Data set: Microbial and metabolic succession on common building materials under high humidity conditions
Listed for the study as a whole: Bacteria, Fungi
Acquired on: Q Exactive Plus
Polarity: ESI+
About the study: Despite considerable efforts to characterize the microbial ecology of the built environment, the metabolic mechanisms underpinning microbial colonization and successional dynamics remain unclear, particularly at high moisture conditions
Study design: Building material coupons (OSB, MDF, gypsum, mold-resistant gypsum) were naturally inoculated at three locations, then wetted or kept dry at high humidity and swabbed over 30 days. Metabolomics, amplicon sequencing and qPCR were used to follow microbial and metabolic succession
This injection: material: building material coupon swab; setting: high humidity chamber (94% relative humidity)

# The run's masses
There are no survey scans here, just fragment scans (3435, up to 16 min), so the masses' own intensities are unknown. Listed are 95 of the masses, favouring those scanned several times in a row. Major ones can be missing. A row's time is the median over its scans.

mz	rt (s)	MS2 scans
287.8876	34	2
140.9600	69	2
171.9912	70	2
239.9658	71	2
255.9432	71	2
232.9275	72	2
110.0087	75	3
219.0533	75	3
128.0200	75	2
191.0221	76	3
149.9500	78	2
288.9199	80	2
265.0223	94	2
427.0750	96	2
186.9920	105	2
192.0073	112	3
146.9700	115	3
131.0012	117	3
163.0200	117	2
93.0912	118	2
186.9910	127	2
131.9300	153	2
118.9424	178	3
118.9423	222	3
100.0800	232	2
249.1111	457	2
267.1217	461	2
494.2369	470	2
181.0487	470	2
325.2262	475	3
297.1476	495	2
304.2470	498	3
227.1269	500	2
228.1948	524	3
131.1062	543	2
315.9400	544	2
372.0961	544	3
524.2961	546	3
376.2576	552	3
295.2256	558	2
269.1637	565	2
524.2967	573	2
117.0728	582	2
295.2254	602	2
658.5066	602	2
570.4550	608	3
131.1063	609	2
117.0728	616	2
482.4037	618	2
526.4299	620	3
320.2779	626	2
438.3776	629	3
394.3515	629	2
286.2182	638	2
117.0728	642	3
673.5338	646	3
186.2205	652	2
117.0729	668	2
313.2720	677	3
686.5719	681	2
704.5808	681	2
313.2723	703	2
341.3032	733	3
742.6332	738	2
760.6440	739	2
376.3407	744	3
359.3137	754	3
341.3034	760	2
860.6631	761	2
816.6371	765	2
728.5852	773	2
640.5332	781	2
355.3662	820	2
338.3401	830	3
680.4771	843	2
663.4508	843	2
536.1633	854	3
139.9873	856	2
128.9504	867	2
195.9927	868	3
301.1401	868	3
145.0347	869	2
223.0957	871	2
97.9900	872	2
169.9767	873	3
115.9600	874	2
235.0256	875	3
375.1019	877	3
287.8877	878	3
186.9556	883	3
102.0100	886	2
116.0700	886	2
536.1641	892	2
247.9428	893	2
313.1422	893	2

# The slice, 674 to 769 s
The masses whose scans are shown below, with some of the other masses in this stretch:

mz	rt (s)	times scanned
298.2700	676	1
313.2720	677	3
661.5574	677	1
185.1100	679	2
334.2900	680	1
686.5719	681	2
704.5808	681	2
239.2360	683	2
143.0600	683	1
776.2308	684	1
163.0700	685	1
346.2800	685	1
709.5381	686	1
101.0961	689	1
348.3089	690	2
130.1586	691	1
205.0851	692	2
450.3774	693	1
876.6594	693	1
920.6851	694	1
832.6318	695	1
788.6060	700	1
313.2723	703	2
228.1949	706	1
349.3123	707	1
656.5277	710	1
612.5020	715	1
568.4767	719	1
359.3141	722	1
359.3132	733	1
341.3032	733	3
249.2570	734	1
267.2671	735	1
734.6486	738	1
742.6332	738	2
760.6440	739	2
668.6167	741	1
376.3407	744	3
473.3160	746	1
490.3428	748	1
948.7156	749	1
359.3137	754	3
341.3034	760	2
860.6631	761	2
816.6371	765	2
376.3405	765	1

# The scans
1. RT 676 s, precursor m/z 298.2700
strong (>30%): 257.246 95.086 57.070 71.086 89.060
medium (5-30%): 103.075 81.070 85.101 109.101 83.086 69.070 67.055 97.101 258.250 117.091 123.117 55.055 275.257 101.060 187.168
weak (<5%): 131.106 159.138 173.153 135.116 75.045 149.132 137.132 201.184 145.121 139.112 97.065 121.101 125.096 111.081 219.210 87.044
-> Tentative composition C18H36NO2+. Estimated probability 0.80.
Annotated peaks:
  m/z 55.055 C4H7+
  m/z 57.070 C4H9+
  m/z 67.055 C5H7+
  m/z 69.070 C5H9+
  m/z 71.086 C5H11+
  m/z 75.045 C3H7O2+
  m/z 81.070 C6H9+
  m/z 83.086 C6H11+
  m/z 85.101 C6H13+
  m/z 95.086 C7H11+
  m/z 97.101 C7H13+
  m/z 101.060 C5H9O2+
  m/z 103.075 C5H11O2+
  m/z 109.101 C8H13+
  m/z 117.091 C6H13O2+
  m/z 123.117 C9H15+
  m/z 131.106 C7H15O2+
  m/z 135.116 C10H15+
  m/z 137.132 C10H17+
  m/z 149.132 C11H17+
  m/z 159.138 C9H19O2+
  m/z 173.153 C10H21O2+
  m/z 187.168 C11H23O2+
  m/z 201.184 C12H25O2+ loss of C6H11N
  m/z 257.246 C16H33O2+ loss of C2H3N

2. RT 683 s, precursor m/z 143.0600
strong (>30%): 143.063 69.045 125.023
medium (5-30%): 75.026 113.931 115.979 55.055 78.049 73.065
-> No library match. No confident formula. Small ions: 69.045 C3H5N2+.

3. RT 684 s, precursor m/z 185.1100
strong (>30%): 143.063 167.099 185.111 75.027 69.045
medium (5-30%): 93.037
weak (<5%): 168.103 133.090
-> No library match. No confident formula. Precursor loses H2O to 167.099, C3H6 to 143.063. Small ions: 69.045 C3H5N2+.

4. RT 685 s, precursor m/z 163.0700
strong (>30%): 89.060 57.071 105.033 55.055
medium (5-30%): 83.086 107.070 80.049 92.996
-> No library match. No confident formula. Small ions: 89.060 C4H9O2+.

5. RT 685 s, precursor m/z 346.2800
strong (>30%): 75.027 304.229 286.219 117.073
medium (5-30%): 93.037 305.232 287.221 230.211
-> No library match. Tentative formulas, best first: C19H40NO2S+, score 0.21.

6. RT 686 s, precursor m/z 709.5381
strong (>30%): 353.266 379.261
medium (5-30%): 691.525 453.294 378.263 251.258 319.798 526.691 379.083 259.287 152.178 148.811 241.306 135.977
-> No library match. Tentative formulas, best first: C40H73N2O8+, score 0.12. Precursor loses H2O to 691.525.

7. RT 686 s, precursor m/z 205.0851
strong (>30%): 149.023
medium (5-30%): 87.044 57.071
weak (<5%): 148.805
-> Tentatively Monobutyl phthalate, CCCCOC(=O)c1ccccc1C(=O)O (C12H14O4, [M+H-H2O]+). Estimated probability 0.66.
Annotated peaks:
  m/z 57.071 C4H9+
  m/z 87.044 C4H7O2+
  m/z 149.023 C8H5O3+ loss of C4H8
Possible structures for C12H14O4 [M+H-H2O]+ (probability):
  Monobutyl phthalate, CCCCOC(=O)c1ccccc1C(=O)O (66%)
  not listed (34%)

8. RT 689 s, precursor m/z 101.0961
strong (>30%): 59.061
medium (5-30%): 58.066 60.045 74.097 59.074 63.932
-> Tentative composition C6H13O+. This scan alone may not settle the call. Much of the strong signal is not assigned to this ion.

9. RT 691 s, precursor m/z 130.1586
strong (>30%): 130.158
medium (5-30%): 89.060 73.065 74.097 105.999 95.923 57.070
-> Ion formula C8H20N+; adduct and structure open.

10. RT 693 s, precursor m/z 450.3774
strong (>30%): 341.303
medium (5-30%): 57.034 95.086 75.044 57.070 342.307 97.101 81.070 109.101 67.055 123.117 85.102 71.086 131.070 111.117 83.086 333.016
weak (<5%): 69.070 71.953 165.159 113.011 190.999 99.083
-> Tentatively 3-(2,3-Dihydroxypropoxy)-2-hydroxypropyl stearate, CCCCCCCCCCCCCCCCCC(=O)OCC(O)COCC(O)CO or a related isomer (C24H48O6, [M+NH4]+). Estimated probability 0.52. Class: Glycerolipids.
Annotated peaks:
  m/z 57.034 C3H5O+
  m/z 57.070 C4H9+
  m/z 67.055 C5H7+
  m/z 69.070 C5H9+
  m/z 71.086 C5H11+
  m/z 75.044 C3H7O2+
  m/z 81.070 C6H9+
  m/z 83.086 C6H11+
  m/z 85.102 C6H13+
  m/z 95.086 C7H11+
  m/z 97.101 C7H13+
  m/z 109.101 C8H13+
  m/z 111.117 C8H15+
  m/z 123.117 C9H15+
  m/z 131.070 C6H11O3+
  m/z 341.303 C21H41O3+
Possible structures for C24H48O6 [M+NH4]+ (probability):
  3-(2,3-Dihydroxypropoxy)-2-hydroxypropyl stearate, CCCCCCCCCCCCCCCCCC(=O)OCC(O)COCC(O)CO (27%)
  CCCCCCCCCCCCCCCCCC(=O)OC(CO)COCC(O)CO (8%)
  CC(C)CCCCCCCCCCCCCCC(=O)OCC(O)COCC(O)CO (4%)
  not listed (61%)

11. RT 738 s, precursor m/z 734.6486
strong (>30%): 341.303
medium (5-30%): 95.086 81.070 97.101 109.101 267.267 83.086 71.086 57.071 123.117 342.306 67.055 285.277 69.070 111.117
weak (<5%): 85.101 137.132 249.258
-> Tentative composition C42H88NO8+. This ion alone may not settle the call. Estimated probability 0.64.
Annotated peaks:
  m/z 57.071 C4H9+
  m/z 67.055 C5H7+
  m/z 69.070 C5H9+
  m/z 71.086 C5H11+
  m/z 81.070 C6H9+
  m/z 83.086 C6H11+
  m/z 85.101 C6H13+
  m/z 95.086 C7H11+
  m/z 97.101 C7H13+
  m/z 109.101 C8H13+
  m/z 111.117 C8H15+
  m/z 123.117 C9H15+
  m/z 137.132 C10H17+
  m/z 267.267 C18H35O+
  m/z 285.277 C18H37O2+
  m/z 341.303 C21H41O3+

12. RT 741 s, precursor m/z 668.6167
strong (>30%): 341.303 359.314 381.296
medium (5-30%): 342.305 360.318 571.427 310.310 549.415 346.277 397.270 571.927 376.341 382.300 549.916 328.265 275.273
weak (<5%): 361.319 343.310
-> Likely formula C41H78O5 ([M+NH4]+, ion C41H82NO5+). Estimated probability 0.81. Class: Glycerolipids.
Annotated peaks:
  m/z 275.273 C20H35+
  m/z 310.310 C20H40NO+
  m/z 328.265 C22H34NO+
  m/z 341.303 C21H41O3+
  m/z 346.277 C22H36NO2+
  m/z 359.314 C21H43O4+
  m/z 376.341 C21H46NO4+

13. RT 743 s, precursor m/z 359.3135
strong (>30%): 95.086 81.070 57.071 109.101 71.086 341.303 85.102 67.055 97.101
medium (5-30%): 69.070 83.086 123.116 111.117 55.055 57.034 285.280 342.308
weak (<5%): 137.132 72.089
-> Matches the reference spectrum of MG 18:0: C21H42O4, ion [M+H]+. (monoacylglycerol).
Annotated peaks:
  m/z 55.055 C4H7+
  m/z 57.034 C3H5O+
  m/z 57.071 C4H9+
  m/z 67.055 C5H7+
  m/z 69.070 C5H9+
  m/z 71.086 C5H11+
  m/z 81.070 C6H9+
  m/z 83.086 C6H11+
  m/z 85.102 C6H13+
  m/z 95.086 C7H11+
  m/z 97.101 C7H13+
  m/z 109.101 C8H13+
  m/z 111.117 C8H15+
  m/z 123.116 C9H15+
  m/z 137.132 C10H17+
  m/z 285.280 C18H37O2+ loss of C3H6O2
  m/z 341.303 C21H41O3+ loss of H2O

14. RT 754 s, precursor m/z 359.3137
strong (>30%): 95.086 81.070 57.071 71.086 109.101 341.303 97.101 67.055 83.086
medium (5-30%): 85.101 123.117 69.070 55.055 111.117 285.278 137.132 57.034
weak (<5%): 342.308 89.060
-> [M+H]+ of MG 18:0, C21H42O4; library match, given at the level the spectrum supports. The spectrum gives chain length, not branching or attachment site.
Annotated peaks:
  m/z 55.055 C4H7+
  m/z 57.034 C3H5O+
  m/z 57.071 C4H9+
  m/z 67.055 C5H7+
  m/z 69.070 C5H9+
  m/z 71.086 C5H11+
  m/z 81.070 C6H9+
  m/z 83.086 C6H11+
  m/z 85.101 C6H13+
  m/z 95.086 C7H11+
  m/z 97.101 C7H13+
  m/z 109.101 C8H13+
  m/z 111.117 C8H15+
  m/z 123.117 C9H15+
  m/z 137.132 C10H17+
  m/z 285.278 C18H37O2+ loss of C3H6O2
  m/z 341.303 C21H41O3+ loss of H2O

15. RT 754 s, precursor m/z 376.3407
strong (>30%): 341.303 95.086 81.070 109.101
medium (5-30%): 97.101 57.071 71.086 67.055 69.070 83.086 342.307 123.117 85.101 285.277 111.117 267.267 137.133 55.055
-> Level 3: C21H42O4 | [M+NH4]+ | MG 18:0 or isomer.
Annotated peaks:
  m/z 71.086 C5H11+
  m/z 81.070 C6H9+
  m/z 83.086 C6H11+
  m/z 85.101 C6H13+
  m/z 95.086 C7H11+
  m/z 97.101 C7H13+
  m/z 109.101 C8H13+
  m/z 111.117 C8H15+
  m/z 123.117 C9H15+
  m/z 137.133 C10H17+
  m/z 267.267 C18H35O+
  m/z 285.277 C18H37O2+ loss of C3H9NO2
  m/z 341.303 C21H41O3+ loss of H2O + NH3

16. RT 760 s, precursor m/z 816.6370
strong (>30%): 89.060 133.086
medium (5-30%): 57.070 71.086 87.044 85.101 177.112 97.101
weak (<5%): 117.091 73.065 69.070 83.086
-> Likely formula C42H86O13 ([M+NH4]+, ion C42H90NO13+). Estimated probability 0.98.
Annotated peaks:
  m/z 57.070 C4H9+
  m/z 69.070 C5H9+
  m/z 71.086 C5H11+
  m/z 73.065 C4H9O+
  m/z 85.101 C6H13+
  m/z 87.044 C4H7O2+
  m/z 89.060 C4H9O2+
  m/z 97.101 C7H13+
  m/z 117.091 C6H13O2+
  m/z 133.086 C6H13O3+
  m/z 177.112 C8H17O4+
Possible structures for C42H86O13 [M+NH4]+ (probability):
  CCCCCCCCCCCCCCCCCCOCCOCCOCCOCCOCCOCCOCCOCCOCCOCCOCCOCCO (49%)
  not listed (51%)

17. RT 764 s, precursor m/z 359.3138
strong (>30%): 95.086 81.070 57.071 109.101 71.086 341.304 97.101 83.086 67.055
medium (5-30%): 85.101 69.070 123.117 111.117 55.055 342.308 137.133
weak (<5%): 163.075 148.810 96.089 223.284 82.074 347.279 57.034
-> [M+H]+ of MG 18:0, C21H42O4; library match, given at the level the spectrum supports. (monoacylglycerol).
Annotated peaks:
  m/z 55.055 C4H7+
  m/z 57.034 C3H5O+
  m/z 57.071 C4H9+
  m/z 67.055 C5H7+
  m/z 69.070 C5H9+
  m/z 71.086 C5H11+
  m/z 81.070 C6H9+
  m/z 83.086 C6H11+
  m/z 85.101 C6H13+
  m/z 95.086 C7H11+
  m/z 97.101 C7H13+
  m/z 109.101 C8H13+
  m/z 111.117 C8H15+
  m/z 123.117 C9H15+
  m/z 137.133 C10H17+
  m/z 341.304 C21H41O3+ loss of H2O

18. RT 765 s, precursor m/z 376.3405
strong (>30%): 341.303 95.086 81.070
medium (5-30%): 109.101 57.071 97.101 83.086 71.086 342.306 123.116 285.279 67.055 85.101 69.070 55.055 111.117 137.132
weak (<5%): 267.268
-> [M+NH4]+ of C21H42O4. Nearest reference: MG 18:0; the fit is partial.
Annotated peaks:
  m/z 71.086 C5H11+
  m/z 81.070 C6H9+
  m/z 83.086 C6H11+
  m/z 85.101 C6H13+
  m/z 95.086 C7H11+
  m/z 97.101 C7H13+
  m/z 109.101 C8H13+
  m/z 111.117 C8H15+
  m/z 123.116 C9H15+
  m/z 137.132 C10H17+
  m/z 267.268 C18H35O+
  m/z 285.279 C18H37O2+ loss of C3H9NO2
  m/z 341.303 C21H41O3+ loss of H2O + NH3

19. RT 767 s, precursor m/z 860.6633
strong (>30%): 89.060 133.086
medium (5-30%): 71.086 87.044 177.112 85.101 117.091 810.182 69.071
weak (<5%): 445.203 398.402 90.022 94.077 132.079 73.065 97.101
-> Tentatively CCCCCCCCCCCCCCCCCCOCCOCCOCCOCCOCCOCCOCCOCCOCCOCCOCCOCCOCCO or a related isomer (C44H90O14, [M+NH4]+). Estimated probability 0.58. Class: Organooxygen compounds.
Annotated peaks:
  m/z 69.071 C5H9+
  m/z 71.086 C5H11+
  m/z 85.101 C6H13+
  m/z 87.044 C4H7O2+
  m/z 89.060 C4H9O2+
  m/z 117.091 C6H13O2+
  m/z 133.086 C6H13O3+
  m/z 177.112 C8H17O4+

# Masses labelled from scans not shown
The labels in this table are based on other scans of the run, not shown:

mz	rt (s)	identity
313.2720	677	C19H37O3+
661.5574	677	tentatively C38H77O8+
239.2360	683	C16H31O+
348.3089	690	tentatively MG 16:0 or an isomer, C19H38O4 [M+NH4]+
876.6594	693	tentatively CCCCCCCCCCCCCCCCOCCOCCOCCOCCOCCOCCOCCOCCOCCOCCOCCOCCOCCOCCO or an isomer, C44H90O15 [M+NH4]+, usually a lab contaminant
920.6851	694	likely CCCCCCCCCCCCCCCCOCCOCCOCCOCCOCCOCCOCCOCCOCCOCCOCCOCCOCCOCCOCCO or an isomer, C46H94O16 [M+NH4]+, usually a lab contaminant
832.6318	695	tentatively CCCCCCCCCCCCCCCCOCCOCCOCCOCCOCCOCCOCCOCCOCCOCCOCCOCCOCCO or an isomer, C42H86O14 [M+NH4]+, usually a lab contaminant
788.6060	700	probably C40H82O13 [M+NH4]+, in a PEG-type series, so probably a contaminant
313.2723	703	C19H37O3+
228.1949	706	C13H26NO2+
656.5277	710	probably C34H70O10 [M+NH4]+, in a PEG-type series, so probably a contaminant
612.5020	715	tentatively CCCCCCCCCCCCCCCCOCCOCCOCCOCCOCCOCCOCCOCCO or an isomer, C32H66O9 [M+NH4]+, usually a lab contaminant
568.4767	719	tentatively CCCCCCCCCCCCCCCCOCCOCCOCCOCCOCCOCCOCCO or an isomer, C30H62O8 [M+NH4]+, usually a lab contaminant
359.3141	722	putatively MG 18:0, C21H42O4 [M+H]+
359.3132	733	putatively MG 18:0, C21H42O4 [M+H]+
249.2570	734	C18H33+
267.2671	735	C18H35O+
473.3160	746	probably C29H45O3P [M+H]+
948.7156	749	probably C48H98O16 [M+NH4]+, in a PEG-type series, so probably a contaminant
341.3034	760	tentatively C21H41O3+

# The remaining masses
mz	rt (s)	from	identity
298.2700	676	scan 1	tentatively C18H36NO2+
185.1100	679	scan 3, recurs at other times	not assigned (perhaps background, or a peak's tail)
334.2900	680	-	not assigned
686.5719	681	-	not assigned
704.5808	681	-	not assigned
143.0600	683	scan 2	not assigned
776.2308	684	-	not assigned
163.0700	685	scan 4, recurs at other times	not assigned (perhaps background, or a peak's tail)
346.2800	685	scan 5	not assigned
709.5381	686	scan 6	not assigned
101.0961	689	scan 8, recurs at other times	tentatively C6H13O+ (the spectrum may be mixed) (perhaps background, or a peak's tail)
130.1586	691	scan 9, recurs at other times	probably C8H20N+ (perhaps background, or a peak's tail)
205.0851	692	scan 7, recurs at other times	tentatively Monobutyl phthalate, C12H14O4 [M+H-H2O]+, usually a lab contaminant (perhaps background, or a peak's tail)
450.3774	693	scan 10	tentatively 3-(2,3-Dihydroxypropoxy)-2-hydroxypropyl stearate or an isomer, C24H48O6 [M+NH4]+, usually a lab contaminant
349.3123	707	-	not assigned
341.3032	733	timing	probably [M+H-H2O]+ of the molecule that gives 359.3132 (putatively MG 18:0)
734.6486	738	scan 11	tentatively C42H88NO8+
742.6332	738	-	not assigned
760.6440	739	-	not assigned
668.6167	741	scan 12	probably C41H78O5 [M+NH4]+
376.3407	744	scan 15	tentatively MG 18:0 or an isomer, C21H42O4 [M+NH4]+
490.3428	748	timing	probably [M+NH4]+ of the molecule that gives 473.3160 (C29H45O3P)
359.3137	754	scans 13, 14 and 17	putatively MG 18:0, C21H42O4 [M+H]+
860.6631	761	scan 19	tentatively CCCCCCCCCCCCCCCCCCOCCOCCOCCOCCOCCOCCOCCOCCOCCOCCOCCOCCOCCO or an isomer, C44H90O14 [M+NH4]+, usually a lab contaminant
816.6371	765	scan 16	probably C42H86O13 [M+NH4]+, in a PEG-type series, so probably a contaminant
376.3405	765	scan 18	tentatively MG 18:0 or an isomer, C21H42O4 [M+NH4]+

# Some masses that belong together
- At 733 s, 2 masses probably come from one molecule, putatively MG 18:0 (C21H42O4): 359.3132 [M+H]+ and 341.3032 [M+H-H2O]+.
- At 746 s, 2 masses probably come from one molecule, C29H45O3P: 473.3160 [M+H]+ and 490.3428 [M+NH4]+.